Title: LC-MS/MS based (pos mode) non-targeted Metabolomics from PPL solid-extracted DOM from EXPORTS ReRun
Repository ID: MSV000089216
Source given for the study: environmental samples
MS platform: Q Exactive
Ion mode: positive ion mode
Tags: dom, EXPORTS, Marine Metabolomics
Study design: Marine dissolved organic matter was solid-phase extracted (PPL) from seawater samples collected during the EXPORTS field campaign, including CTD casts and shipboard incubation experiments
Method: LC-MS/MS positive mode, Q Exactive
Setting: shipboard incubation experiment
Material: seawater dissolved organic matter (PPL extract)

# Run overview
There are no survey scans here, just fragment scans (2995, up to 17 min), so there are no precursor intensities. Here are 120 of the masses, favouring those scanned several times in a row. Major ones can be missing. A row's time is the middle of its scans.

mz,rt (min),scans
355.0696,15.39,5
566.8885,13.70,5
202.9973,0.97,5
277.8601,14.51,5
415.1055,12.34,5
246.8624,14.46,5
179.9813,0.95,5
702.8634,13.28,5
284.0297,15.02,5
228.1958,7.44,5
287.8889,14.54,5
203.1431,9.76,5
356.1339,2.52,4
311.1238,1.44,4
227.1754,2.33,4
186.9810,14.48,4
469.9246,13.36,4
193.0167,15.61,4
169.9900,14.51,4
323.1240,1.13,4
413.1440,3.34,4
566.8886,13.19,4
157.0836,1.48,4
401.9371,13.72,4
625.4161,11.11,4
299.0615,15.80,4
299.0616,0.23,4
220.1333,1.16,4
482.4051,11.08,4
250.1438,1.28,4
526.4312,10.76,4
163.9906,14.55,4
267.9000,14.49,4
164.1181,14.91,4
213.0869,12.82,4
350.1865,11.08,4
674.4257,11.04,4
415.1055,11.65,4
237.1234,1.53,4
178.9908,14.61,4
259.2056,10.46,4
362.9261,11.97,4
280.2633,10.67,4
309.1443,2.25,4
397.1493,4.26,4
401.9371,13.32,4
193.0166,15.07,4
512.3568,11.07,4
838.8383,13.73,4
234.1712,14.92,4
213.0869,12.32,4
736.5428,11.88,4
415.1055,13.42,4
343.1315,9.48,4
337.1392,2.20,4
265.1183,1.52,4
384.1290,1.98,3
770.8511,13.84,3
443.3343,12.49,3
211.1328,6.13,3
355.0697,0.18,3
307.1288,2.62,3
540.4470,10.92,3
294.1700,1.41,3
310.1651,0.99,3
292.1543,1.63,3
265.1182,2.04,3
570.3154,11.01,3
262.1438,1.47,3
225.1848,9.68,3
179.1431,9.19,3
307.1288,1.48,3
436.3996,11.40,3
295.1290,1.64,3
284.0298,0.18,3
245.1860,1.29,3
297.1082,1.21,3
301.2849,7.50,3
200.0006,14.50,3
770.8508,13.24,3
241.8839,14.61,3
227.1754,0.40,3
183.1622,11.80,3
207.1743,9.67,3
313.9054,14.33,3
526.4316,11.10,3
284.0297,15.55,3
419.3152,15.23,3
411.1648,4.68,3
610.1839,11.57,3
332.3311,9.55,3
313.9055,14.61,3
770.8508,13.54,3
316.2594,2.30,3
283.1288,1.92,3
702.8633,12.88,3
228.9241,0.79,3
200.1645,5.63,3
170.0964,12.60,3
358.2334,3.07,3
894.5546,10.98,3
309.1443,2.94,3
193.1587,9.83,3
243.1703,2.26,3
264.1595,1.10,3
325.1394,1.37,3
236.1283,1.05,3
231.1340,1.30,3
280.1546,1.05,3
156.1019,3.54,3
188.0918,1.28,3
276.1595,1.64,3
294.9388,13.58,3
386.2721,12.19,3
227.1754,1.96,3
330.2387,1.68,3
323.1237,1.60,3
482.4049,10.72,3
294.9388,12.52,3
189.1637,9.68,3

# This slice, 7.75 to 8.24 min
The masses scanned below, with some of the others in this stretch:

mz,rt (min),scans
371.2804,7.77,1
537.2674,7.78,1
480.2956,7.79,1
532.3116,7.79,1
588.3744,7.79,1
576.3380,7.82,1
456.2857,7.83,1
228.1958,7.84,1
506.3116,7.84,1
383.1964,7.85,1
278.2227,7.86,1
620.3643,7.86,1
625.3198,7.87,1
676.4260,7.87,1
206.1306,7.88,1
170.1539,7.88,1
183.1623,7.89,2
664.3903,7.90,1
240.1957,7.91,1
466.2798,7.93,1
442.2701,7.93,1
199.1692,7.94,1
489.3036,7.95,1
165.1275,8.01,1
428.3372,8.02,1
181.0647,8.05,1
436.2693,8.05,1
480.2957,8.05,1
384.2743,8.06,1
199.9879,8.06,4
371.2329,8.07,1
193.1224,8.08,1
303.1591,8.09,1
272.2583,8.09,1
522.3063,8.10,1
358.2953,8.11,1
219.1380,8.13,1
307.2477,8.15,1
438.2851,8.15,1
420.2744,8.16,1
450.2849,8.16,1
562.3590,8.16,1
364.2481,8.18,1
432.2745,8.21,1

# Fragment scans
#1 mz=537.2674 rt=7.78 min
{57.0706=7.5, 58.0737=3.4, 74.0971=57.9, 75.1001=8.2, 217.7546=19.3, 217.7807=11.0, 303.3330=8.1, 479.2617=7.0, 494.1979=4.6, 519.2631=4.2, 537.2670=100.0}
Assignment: Ion formula probably C26H42NaO10+. This ion alone may not settle the call.

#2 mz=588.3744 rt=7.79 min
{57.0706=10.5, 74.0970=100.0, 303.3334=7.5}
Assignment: By mass alone: 74.0970 C4H12N+. Formula candidates: C30H54NO10+ 0.26.

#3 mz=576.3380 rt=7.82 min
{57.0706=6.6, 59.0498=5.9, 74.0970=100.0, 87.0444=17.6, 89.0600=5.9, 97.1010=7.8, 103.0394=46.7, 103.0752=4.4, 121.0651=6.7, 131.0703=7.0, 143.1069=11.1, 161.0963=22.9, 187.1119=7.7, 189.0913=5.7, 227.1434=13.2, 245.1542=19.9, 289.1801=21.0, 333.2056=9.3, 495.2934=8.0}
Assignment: The ion is C28H50NO11+. (p = 0.95).
Fragment ions:
  57.0706 = C4H9+
  59.0498 = C3H7O+
  87.0444 = C4H7O2+
  89.0600 = C4H9O2+
  97.1010 = C7H13+
  103.0394 = C4H7O3+
  103.0752 = C5H11O2+
  121.0651 = C8H9O+
  131.0703 = C6H11O3+
  143.1069 = C8H15O2+
  161.0963 = C11H13O+
  187.1119 = C13H15O+
  189.0913 = C12H13O2+
  227.1434 = C16H19O+
  245.1542 = C16H21O2+
  289.1801 = C18H25O3+

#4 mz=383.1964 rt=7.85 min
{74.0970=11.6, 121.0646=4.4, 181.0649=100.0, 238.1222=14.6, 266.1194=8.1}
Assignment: C22H27N2O4+; most likely C22H26N2O4 as [M+H]+. No structure assigned. (p = 0.96).
Fragment ions:
  74.0970 = C4H12N+
  121.0646 = C8H9O+
  181.0649 = C13H9O+

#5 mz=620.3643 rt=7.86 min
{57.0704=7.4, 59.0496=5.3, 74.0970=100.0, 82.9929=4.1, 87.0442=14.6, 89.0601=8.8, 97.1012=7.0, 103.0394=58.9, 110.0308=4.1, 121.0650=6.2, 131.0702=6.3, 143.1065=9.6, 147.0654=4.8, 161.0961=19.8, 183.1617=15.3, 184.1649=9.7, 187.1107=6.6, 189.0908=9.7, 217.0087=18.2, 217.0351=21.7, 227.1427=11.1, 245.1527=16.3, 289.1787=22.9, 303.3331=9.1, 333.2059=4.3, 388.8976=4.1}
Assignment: The ion is C30H54NO12+. (p = 0.99). Likely class: Benzene and substituted derivatives.
Fragment ions:
  57.0704 = C4H9+
  59.0496 = C3H7O+
  87.0442 = C4H7O2+
  89.0601 = C4H9O2+
  97.1012 = C7H13+
  103.0394 = C4H7O3+
  121.0650 = C8H9O+
  131.0702 = C6H11O3+
  143.1065 = C8H15O2+
  147.0654 = C6H11O4+
  161.0961 = C11H13O+
  189.0908 = C12H13O2+
  217.0351 = C8H9O7+
  227.1427 = C16H19O+
  333.2059 = C20H29O4+

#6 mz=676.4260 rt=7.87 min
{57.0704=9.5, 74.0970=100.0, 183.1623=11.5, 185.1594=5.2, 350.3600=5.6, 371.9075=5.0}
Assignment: By mass alone: 74.0970 C4H12N+, 57.0704 C4H9+. Formula candidates: C34H62NO12+ 0.45.

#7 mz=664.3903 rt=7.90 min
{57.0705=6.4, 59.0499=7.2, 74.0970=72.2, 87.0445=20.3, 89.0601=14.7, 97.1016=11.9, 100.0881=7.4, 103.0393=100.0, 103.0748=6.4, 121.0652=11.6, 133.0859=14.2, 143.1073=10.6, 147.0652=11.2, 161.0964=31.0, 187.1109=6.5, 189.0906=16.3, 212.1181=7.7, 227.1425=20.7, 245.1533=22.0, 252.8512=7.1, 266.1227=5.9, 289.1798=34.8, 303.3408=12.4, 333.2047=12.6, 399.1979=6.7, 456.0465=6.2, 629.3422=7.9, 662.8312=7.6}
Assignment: The ion is C32H58NO13+. (p = 0.99).
Fragment ions:
  57.0705 = C4H9+
  59.0499 = C3H7O+
  87.0445 = C4H7O2+
  89.0601 = C4H9O2+
  97.1016 = C7H13+
  103.0393 = C4H7O3+
  103.0748 = C5H11O2+
  121.0652 = C8H9O+
  133.0859 = C6H13O3+
  143.1073 = C8H15O2+
  147.0652 = C6H11O4+
  161.0964 = C11H13O+
  189.0906 = C12H13O2+
  245.1533 = C16H21O2+
  289.1798 = C18H25O3+

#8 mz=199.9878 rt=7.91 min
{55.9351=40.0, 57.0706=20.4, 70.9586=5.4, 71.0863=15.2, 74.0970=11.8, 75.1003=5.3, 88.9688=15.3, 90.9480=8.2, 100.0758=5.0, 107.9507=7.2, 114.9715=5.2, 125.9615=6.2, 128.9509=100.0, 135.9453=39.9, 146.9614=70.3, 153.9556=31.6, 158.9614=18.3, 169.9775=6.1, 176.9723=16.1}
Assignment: Reads as inorganic or metal-containing ion. (p = 0.80)

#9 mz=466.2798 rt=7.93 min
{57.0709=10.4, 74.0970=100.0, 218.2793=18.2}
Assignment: By mass alone: 74.0970 C4H12N+. Formula candidates: C25H40NO7+ 0.19.

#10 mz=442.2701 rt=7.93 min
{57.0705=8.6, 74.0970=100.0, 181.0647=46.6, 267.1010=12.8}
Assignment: Formula candidates: C25H36N3O4+ 0.69. The first would be C25H35N3O4 as [M+H]+. Assuming C25H36N3O4+: fragment formulas: 181.0647 C13H9O+, 74.0970 C4H12N+, 57.0705 C4H9+.

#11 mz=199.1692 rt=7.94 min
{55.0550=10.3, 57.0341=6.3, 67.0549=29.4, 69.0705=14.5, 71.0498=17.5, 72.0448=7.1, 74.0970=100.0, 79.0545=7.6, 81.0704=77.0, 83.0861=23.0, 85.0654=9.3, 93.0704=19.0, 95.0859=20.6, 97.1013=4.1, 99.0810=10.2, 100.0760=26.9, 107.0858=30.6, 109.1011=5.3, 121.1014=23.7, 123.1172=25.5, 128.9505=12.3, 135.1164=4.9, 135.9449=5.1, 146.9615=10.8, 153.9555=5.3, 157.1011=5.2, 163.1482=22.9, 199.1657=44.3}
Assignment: C12H23O2+; most likely C12H22O2 as [M+H]+. No structure assigned. (p = 0.87).
Fragment ions:
  55.0550 = C4H7+
  57.0341 = C3H5O+
  67.0549 = C5H7+
  69.0705 = C5H9+
  71.0498 = C4H7O+
  79.0545 = C6H7+
  81.0704 = C6H9+
  83.0861 = C6H11+
  85.0654 = C5H9O+
  93.0704 = C7H9+
  95.0859 = C7H11+
  97.1013 = C7H13+
  99.0810 = C6H11O+
  107.0858 = C8H11+
  109.1011 = C8H13+ (C4H10O2 lost)
  121.1014 = C9H13+
  123.1172 = C9H15+ (C3H8O2 lost)
  135.1164 = C10H15+
  163.1482 = C12H19+ (2 H2O lost)

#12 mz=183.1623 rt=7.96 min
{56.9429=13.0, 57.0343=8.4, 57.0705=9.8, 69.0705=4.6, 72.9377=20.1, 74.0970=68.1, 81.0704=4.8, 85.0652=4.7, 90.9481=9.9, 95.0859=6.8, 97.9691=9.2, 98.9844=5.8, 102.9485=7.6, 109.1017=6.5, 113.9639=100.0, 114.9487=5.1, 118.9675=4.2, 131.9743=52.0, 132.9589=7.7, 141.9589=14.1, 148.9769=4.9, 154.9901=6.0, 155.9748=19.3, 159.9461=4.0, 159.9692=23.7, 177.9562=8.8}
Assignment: By mass alone: 109.1017 C8H13+, 74.0970 C4H12N+.

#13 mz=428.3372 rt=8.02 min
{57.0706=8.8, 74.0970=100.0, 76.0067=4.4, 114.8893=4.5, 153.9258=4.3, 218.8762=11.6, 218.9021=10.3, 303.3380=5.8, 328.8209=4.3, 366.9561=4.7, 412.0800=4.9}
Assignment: Ion formula probably C24H46NO5+. A better scan would help confirm this. (p = 0.81).
Fragment ions:
  57.0706 = C4H9+
  74.0970 = C4H12N+

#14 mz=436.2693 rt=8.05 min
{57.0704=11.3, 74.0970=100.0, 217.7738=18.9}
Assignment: Ion formula probably C24H38NO6+. (p = 0.61).
Fragment ions:
  57.0704 = C4H9+
  74.0970 = C4H12N+

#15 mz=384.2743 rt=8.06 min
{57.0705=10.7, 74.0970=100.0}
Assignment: Ion formula probably C21H38NO5+. (p = 0.78).
Fragment ions:
  57.0705 = C4H9+
  74.0970 = C4H12N+

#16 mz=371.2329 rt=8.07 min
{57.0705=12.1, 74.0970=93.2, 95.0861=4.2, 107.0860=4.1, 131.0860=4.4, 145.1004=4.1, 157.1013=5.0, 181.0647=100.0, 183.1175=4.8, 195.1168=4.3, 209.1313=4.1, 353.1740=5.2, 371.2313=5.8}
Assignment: Ion formula probably C22H31N2O3+. (p = 0.76).
Fragment ions:
  57.0705 = C4H9+
  74.0970 = C4H12N+
  95.0861 = C7H11+
  107.0860 = C8H11+
  131.0860 = C10H11+
  157.1013 = C12H13+
  181.0647 = C13H9O+
  183.1175 = C14H15+
  195.1168 = C15H15+
  371.2313 = precursor

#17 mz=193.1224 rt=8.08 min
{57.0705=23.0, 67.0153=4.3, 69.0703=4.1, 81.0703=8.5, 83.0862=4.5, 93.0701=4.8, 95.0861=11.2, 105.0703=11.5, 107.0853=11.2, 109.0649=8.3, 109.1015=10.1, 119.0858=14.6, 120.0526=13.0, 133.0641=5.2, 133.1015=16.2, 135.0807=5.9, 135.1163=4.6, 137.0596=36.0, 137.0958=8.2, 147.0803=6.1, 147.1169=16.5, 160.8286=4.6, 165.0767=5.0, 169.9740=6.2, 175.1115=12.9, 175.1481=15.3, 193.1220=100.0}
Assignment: C12H17O2+; most likely C12H16O2 as [M+H]+. No structure assigned. (p = 0.74).
Fragment ions:
  57.0705 = C4H9+
  69.0703 = C5H9+
  81.0703 = C6H9+
  83.0862 = C6H11+
  93.0701 = C7H9+
  95.0861 = C7H11+ (C5H6O2 lost)
  105.0703 = C8H9+ (C4H8O2 lost)
  107.0853 = C8H11+ (C4H6O2 lost)
  109.0649 = C7H9O+ (C5H8O lost)
  109.1015 = C8H13+ (C4H4O2 lost)
  119.0858 = C9H11+ (C3H6O2 lost)
  133.1015 = C10H13+ (C2H4O2 lost)
  135.0807 = C9H11O+ (C3H6O lost)
  135.1163 = C10H15+ (C2H2O2 lost)
  137.0596 = C8H9O2+ (C4H8 lost)
  137.0958 = C9H13O+ (C3H4O lost)
  147.0803 = C10H11O+ (C2H6O lost)
  147.1169 = C11H15+ (CH2O2 lost)
  175.1115 = C12H15O+ (H2O lost)
  193.1220 = precursor

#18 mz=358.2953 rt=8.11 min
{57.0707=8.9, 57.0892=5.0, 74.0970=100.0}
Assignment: The ion is C20H40NO4+. (p = 0.93).
Fragment ions:
  57.0707 = C4H9+
  74.0970 = C4H12N+

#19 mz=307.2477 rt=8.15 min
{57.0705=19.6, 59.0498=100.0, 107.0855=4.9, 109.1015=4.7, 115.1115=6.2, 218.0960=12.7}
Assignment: C16H35O5+; most likely C16H34O5 as [M+H]+. No structure assigned. (p = 0.93). Likely class: Organooxygen compounds.
Fragment ions:
  57.0705 = C4H9+
  59.0498 = C3H7O+
  107.0855 = C8H11+
  109.1015 = C8H13+
  115.1115 = C7H15O+

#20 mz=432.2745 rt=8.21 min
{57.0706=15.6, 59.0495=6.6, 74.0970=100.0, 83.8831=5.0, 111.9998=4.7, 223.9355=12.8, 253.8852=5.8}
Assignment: By mass alone: 74.0970 C4H12N+, 59.0495 C3H7O+. Formula candidates: C25H38NO5+ 0.39.

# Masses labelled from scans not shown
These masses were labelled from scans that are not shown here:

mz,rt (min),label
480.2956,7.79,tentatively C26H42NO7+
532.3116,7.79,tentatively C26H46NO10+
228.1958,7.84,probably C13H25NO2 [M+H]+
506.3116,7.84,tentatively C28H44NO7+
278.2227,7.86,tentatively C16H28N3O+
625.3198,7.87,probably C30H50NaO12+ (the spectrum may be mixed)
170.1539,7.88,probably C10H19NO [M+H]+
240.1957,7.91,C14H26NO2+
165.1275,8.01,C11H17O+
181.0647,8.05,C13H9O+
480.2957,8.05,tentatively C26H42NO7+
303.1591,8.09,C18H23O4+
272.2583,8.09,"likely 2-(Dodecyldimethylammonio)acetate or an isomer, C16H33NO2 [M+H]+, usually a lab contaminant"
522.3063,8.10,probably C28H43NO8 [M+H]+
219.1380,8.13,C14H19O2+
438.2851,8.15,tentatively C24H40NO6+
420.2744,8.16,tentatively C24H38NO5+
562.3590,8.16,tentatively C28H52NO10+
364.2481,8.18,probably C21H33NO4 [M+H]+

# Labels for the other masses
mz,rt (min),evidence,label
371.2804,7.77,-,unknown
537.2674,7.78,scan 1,tentatively C26H42NaO10+
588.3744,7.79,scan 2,unknown
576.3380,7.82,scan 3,C28H50NO11+
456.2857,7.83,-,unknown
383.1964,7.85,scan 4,probably C22H26N2O4 [M+H]+
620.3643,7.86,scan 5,C30H54NO12+
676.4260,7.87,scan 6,unknown
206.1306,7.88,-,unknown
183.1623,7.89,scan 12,unknown
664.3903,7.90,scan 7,C32H58NO13+
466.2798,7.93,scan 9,unknown
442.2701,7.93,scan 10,unknown
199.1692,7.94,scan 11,probably C12H22O2 [M+H]+
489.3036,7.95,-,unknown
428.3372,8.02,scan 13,tentatively C24H46NO5+
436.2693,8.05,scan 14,tentatively C24H38NO6+
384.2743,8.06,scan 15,tentatively C21H38NO5+
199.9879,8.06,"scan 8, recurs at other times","probably an inorganic or metal-containing ion (perhaps background, or a peak's tail)"
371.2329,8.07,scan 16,tentatively C22H31N2O3+
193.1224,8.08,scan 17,probably C12H16O2 [M+H]+
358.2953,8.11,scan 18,C20H40NO4+
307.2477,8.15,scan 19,probably C16H34O5 [M+H]+
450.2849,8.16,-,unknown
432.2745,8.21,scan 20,unknown